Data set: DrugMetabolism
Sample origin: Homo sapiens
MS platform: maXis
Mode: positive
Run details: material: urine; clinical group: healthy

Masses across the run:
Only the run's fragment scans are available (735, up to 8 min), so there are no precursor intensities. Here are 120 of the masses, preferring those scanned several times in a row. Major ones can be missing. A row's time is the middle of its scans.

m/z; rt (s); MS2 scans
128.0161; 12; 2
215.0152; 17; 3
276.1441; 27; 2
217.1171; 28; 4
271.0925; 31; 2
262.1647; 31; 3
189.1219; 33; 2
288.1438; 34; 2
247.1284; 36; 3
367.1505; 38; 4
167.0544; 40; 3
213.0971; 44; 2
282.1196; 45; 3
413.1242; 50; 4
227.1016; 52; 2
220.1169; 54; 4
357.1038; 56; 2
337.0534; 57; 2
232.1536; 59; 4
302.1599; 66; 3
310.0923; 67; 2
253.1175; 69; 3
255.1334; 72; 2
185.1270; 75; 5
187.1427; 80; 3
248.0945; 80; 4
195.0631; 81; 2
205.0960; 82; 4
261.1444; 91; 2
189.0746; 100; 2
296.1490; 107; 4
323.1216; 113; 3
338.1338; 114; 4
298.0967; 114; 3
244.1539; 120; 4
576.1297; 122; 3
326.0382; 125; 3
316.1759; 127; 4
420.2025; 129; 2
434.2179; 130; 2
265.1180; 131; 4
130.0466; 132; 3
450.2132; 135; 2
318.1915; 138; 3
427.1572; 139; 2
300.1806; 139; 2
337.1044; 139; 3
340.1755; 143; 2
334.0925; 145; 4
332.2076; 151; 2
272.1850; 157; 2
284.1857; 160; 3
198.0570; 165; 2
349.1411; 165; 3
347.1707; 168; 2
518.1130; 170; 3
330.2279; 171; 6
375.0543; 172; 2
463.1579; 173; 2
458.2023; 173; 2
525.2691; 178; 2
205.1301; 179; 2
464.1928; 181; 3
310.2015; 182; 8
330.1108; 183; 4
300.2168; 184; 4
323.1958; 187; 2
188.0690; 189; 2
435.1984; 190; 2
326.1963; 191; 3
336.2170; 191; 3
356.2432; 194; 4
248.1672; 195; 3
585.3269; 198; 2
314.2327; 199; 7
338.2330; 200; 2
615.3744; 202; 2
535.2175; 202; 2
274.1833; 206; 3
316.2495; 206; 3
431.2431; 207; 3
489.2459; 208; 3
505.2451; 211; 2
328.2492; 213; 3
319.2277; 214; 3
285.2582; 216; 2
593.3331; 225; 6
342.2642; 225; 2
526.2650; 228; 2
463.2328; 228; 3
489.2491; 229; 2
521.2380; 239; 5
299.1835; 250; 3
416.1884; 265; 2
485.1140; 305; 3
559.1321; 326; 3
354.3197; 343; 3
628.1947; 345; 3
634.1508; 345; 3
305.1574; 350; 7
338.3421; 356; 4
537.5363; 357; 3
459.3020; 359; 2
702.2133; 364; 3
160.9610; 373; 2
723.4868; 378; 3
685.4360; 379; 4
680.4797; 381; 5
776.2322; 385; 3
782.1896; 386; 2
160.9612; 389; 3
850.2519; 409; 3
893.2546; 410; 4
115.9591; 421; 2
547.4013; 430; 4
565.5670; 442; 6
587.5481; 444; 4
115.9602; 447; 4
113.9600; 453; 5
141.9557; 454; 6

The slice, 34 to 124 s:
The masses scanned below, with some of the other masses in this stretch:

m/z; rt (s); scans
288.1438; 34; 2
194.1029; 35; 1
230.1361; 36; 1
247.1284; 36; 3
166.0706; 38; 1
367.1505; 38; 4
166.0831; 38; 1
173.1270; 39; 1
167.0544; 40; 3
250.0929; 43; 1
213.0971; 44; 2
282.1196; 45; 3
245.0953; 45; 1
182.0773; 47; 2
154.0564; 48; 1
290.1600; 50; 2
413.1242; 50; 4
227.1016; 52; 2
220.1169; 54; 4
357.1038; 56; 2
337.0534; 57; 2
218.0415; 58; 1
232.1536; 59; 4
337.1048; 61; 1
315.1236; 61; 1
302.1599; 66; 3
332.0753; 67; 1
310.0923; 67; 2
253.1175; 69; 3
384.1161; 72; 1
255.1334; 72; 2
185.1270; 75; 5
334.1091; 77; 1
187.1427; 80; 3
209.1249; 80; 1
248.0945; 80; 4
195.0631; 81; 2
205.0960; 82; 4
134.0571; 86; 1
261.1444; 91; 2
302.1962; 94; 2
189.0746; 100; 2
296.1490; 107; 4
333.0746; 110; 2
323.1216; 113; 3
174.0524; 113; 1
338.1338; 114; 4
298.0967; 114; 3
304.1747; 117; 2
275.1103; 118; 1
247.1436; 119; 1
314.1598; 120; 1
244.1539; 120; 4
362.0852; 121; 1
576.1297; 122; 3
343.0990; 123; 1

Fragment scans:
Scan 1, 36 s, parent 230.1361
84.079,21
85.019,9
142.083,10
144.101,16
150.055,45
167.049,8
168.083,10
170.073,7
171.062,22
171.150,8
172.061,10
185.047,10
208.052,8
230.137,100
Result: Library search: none. No confident formula. Mass differences fit C3H9N to 171.062, C6H10O4 to 84.079. Fragments with one fitting formula: 84.079 C5H10N+. Possible markers: 84.079 (lysine or pipecolate immonium).

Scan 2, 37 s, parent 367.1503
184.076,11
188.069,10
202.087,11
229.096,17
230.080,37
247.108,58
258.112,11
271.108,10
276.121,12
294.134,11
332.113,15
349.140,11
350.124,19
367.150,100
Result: Formula C17H22N2O7, ion [M+H]+. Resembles Tryptophan 2-C-mannoside (C1(O)C(c2[nH]c3ccccc3c2CC(N)C(=O)O)OC(CO)C(O)C1O) but not peak for peak; possibly an isomer. (Organoheterocyclic compounds / Indoles and derivatives).
Assigned peaks: 229.096 C13H13N2O2+; 230.080 C13H12NO3+; 247.108 C13H15N2O3+; 332.113 C17H18NO6+; 349.140 C17H21N2O6+; 350.124 C17H20NO7+; 367.150 precursor

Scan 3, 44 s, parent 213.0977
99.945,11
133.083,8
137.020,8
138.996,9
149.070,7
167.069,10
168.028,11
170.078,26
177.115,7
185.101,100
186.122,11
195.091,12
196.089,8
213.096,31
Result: [M+H]+ of C8H12N4O3; best candidate, uncertain: CN(C=O)c1c(N)n(C)c(=O)n(C)c1=O. Class: Diazines. This scan alone may not settle the call.
Assigned peaks: 185.101 C7H13N4O2+; 213.096 precursor
Ranked candidates for C8H12N4O3 [M+H]+: CN(C=O)c1c(N)n(C)c(=O)n(C)c1=O: 67%; something else: 33%

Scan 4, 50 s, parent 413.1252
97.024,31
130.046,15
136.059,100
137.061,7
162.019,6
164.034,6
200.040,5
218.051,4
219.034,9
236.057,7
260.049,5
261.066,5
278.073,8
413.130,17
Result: Ion C15H21N6O6S+, likely [M+H]+ of C15H20N6O6S; structure open.
Assigned peaks: 136.059 C4H10NO4+; 164.034 C8H6NO3+; 200.040 C5H6N5O4+; 218.051 C5H8N5O5+; 260.049 C12H10N3O2S+
Ranked candidates for C15H20N6O6S [M+H]+: CC(=O)NC(CSCC1OC(n2cnc3c(N)ncnc32)C(O)C1O)C(=O)O (in silico): 22%; something else: 78%

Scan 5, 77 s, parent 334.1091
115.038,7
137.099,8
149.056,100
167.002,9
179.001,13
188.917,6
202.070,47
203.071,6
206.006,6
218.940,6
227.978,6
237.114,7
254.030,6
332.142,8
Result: Ion formula probably C12H17N5NaO5+. This ion alone may not settle the call.
Assigned peaks: 115.038 C5H7O3+; 202.070 C7H9N5NaO+

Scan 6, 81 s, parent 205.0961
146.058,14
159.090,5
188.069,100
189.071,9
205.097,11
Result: Tryptophan, C11H12N2O2, [M+H]+, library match (level 2). SMILES NC(Cc1c[nH]c2ccccc12)C(=O)O Alternative with the same formula: O=C(O)CNCc1c[nH]c2ccccc12. Belongs to Organoheterocyclic compounds / Indoles and derivatives.
Assigned peaks: 146.058 C9H8NO+; 159.090 C10H11N2+; 188.069 C11H10NO2+; 205.097 precursor

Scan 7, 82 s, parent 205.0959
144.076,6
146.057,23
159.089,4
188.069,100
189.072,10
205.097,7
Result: [M+H]+ of Tryptophan (C11H12N2O2); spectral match. c1ccc2[nH]cc(CC(N)C(=O)O)c2c1 Ambiguous: O=C(O)CNCc1c[nH]c2ccccc12 fits too. Belongs to Indoles and derivatives.
Assigned peaks: 188.069 C11H10NO2+; 205.097 precursor

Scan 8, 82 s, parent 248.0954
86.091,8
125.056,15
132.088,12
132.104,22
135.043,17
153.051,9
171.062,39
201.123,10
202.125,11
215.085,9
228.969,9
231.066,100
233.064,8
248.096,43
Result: Ion formula probably C10H18NO4S+. This scan alone may not settle the call.
Assigned peaks: 135.043 C8H7O2+; 231.066 C10H15O4S+; 248.096 precursor

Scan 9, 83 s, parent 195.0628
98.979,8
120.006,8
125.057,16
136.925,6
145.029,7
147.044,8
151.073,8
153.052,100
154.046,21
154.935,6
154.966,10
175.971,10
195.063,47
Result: Ion C10H11O4+, likely [M+H]+ of C10H10O4; structure open. This scan alone may not settle the call.
Assigned peaks: 145.029 C9H5O2+; 147.044 C9H7O2+; 153.052 C8H9O3+; 195.063 precursor
Ranked candidates for C10H10O4 [M+H]+: Vanillin acetate, COc1cc(C=O)ccc1OC(C)=O: 7%; (4-formyl-3-hydroxy-5-methylphenyl) acetate, CC(=O)Oc1cc(C)c(C=O)c(O)c1: 4%; something else: 89%

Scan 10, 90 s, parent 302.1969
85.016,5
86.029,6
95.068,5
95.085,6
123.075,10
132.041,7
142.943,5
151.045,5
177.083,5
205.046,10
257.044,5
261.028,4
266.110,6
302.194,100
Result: Ion formula probably C15H28NO5+. This scan alone may not settle the call.

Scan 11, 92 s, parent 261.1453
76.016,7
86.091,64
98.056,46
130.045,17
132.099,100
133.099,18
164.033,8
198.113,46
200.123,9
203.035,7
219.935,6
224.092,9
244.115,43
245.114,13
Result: Ion formula C11H21N2O5+; adduct and structure open. This scan alone may not settle the call.

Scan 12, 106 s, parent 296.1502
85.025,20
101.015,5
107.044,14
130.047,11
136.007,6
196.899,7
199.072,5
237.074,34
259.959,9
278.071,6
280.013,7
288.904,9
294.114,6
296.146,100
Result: Ion formula probably C15H22NO5+. This scan alone may not settle the call.

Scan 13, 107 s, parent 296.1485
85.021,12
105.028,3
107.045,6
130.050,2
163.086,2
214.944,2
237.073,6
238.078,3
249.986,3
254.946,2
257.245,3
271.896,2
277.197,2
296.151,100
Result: Ion formula probably C15H22NO5+. This scan alone may not settle the call.

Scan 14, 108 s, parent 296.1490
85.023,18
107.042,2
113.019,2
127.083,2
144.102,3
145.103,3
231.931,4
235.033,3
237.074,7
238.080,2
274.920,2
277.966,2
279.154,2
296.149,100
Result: Ion formula probably C15H22NO5+. This scan alone may not settle the call.

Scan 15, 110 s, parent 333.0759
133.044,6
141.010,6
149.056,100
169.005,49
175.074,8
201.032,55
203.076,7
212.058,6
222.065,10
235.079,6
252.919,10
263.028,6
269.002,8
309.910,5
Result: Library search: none. No confident formula. Mass differences fit C5H8O4 to 201.032.

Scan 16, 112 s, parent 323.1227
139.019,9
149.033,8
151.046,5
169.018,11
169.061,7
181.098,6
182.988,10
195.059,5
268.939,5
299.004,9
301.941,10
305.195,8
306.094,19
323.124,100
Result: Ion formula probably C13H20N2NaO6+. The call may need more than this one scan.
Assigned peaks: 151.046 C5H8N2NaO2+; 182.988 C5H4NaO6+; 195.059 C5H11N2O6+; 306.094 C13H17NNaO6+; 323.124 precursor

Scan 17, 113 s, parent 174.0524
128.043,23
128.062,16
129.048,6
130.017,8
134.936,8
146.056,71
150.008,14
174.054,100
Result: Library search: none. Candidate ion formulas, none certain: C5H8N3O4+, score 0.17.

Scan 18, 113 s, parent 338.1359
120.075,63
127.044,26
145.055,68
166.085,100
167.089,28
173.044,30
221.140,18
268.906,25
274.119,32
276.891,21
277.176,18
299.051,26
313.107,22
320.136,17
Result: Ion formula probably C15H20N3O6+. This scan alone may not settle the call.

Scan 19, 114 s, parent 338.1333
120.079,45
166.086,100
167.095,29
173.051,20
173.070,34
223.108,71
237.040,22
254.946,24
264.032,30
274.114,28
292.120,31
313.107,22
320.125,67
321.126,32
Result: Ion formula probably C15H20N3O6+.
Assigned peaks: 120.079 C8H10N+; 166.086 C9H12NO2+; 173.070 C10H9N2O+; 223.108 C11H15N2O3+; 237.040 C11H9O6+; 320.125 C15H18N3O5+
Ranked candidates for C15H19N3O6 [M+H]+: Asp-Gly-Phe, NC(CC(=O)O)C(=O)NCC(=O)NC(Cc1ccccc1)C(=O)O: 34%; something else: 66%

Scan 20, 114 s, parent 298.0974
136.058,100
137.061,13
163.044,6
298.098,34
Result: Best structure, with high confidence: 5'-methylthioadenosine, CSCC1OC(n2cnc3c(N)ncnc32)C(O)C1O (C11H15N5O3S, [M+H]+). Class: 5'-deoxyribonucleosides.
Ranked candidates for C11H15N5O3S [M+H]+: 5'-methylthioadenosine, CSCC1OC(n2cnc3c(N)ncnc32)C(O)C1O: 90%; something else: 10%

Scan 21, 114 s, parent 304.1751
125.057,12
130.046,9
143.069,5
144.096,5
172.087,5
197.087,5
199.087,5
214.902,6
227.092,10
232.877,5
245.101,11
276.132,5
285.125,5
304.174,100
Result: Ion formula probably C14H26NO6+. This scan alone may not settle the call.

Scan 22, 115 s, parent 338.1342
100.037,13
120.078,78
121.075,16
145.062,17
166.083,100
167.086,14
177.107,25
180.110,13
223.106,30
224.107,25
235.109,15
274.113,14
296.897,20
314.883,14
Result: Ion formula probably C15H20N3O6+.
Assigned peaks: 121.075 C7H9N2+; 223.106 C11H15N2O3+; 235.109 C12H15N2O3+
Ranked candidates for C15H19N3O6 [M+H]+: Asp-Gly-Phe, NC(CC(=O)O)C(=O)NCC(=O)NC(Cc1ccccc1)C(=O)O: 26%; Gly-Asp-Phe, NCC(=O)NC(CC(=O)O)C(=O)NC(Cc1ccccc1)C(=O)O: 4%; something else: 70%

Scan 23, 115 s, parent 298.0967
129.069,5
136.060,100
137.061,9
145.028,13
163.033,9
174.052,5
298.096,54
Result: [M+H]+ of C11H15N5O3S; best candidate, uncertain: 5'-methylthioadenosine, CSCC1OC(n2cnc3c(N)ncnc32)C(O)C1O.
Assigned peaks: 136.060 C5H6N5+; 163.033 C8H7N2S+; 298.096 precursor
Ranked candidates for C11H15N5O3S [M+H]+: 5'-methylthioadenosine, CSCC1OC(n2cnc3c(N)ncnc32)C(O)C1O: 58%; something else: 42%

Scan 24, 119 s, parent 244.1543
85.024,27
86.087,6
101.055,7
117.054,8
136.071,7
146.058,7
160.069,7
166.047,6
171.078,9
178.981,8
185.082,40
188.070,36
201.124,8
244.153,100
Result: Ion formula probably C12H22NO4+.

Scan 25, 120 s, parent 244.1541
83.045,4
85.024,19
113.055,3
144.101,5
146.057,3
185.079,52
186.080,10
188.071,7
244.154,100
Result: Ion formula C12H22NO4+; adduct and structure open. Class: Fatty Acyls.
Assigned peaks: 144.101 C7H14NO2+; 185.079 C9H13O4+; 244.154 precursor

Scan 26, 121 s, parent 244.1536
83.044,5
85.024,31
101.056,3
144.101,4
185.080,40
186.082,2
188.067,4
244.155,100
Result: CAR 5:1, C12H22NO4, [M]+ (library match).
Assigned peaks: 144.101 C7H14NO2+; 185.080 C9H13O4+; 244.155 precursor

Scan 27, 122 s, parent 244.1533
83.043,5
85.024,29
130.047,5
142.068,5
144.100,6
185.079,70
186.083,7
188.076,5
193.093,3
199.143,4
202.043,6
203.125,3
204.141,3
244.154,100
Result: Ion formula C12H22NO4+; adduct and structure open. Class: Fatty Acyls.
Assigned peaks: 144.100 C7H14NO2+; 185.079 C9H13O4+; 244.154 precursor

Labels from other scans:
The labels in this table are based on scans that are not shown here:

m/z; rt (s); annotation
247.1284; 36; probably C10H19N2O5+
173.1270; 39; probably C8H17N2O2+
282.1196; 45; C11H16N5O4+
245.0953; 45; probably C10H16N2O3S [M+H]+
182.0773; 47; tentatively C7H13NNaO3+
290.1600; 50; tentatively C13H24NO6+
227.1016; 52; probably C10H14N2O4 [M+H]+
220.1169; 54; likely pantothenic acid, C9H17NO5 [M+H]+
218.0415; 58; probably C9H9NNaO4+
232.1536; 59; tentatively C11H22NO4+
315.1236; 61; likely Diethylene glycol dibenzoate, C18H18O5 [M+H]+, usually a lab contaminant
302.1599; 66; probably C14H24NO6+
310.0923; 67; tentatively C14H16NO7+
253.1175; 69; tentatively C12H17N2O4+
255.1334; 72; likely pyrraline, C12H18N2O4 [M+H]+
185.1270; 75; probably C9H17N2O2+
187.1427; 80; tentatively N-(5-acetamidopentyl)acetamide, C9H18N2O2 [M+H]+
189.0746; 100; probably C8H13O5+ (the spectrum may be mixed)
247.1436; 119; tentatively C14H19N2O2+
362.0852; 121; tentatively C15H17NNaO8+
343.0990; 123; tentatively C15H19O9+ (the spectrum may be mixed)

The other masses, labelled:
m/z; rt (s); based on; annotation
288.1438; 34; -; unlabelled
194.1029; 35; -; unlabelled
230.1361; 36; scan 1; unlabelled
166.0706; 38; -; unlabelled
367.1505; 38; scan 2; tentatively Tryptophan 2-C-mannoside or an isomer, C17H22N2O7 [M+H]+
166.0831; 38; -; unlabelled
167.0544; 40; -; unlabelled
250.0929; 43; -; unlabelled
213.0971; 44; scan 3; tentatively CN(C=O)c1c(N)n(C)c(=O)n(C)c1=O, C8H12N4O3 [M+H]+
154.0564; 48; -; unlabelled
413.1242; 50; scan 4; probably C15H20N6O6S [M+H]+
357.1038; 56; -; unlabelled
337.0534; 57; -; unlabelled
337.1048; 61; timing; probably [M+Na]+ of the molecule that gives 315.1236 (likely Diethylene glycol dibenzoate), usually a lab contaminant
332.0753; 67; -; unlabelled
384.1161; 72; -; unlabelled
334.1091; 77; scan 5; tentatively C12H17N5NaO5+
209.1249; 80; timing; probably [M+Na]+ of the molecule that gives 187.1427 (tentatively N-(5-acetamidopentyl)acetamide)
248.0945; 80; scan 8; tentatively C10H18NO4S+
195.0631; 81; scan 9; probably C10H10O4 [M+H]+
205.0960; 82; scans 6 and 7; putatively Tryptophan or an isomer, C11H12N2O2 [M+H]+
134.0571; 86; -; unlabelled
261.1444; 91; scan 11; probably C11H21N2O5+
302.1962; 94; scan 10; tentatively C15H28NO5+
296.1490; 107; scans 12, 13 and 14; tentatively C15H22NO5+
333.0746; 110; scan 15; unlabelled
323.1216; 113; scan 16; tentatively C13H20N2NaO6+
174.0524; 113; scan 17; unlabelled
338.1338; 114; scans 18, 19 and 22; tentatively C15H20N3O6+
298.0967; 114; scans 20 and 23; 5'-methylthioadenosine, C11H15N5O3S [M+H]+
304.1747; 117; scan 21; tentatively C14H26NO6+
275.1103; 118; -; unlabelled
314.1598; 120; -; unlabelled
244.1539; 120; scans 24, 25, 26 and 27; putatively CAR 5:1, C12H22NO4 [M]+
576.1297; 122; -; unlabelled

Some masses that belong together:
- At 61 s, 2 masses probably come from one molecule, likely Diethylene glycol dibenzoate (C18H18O5), usually a lab contaminant: 315.1236 [M+H]+ and 337.1048 [M+Na]+.
- At 80 s, 2 masses probably come from one molecule, tentatively N-(5-acetamidopentyl)acetamide (C9H18N2O2): 187.1427 [M+H]+ and 209.1249 [M+Na]+.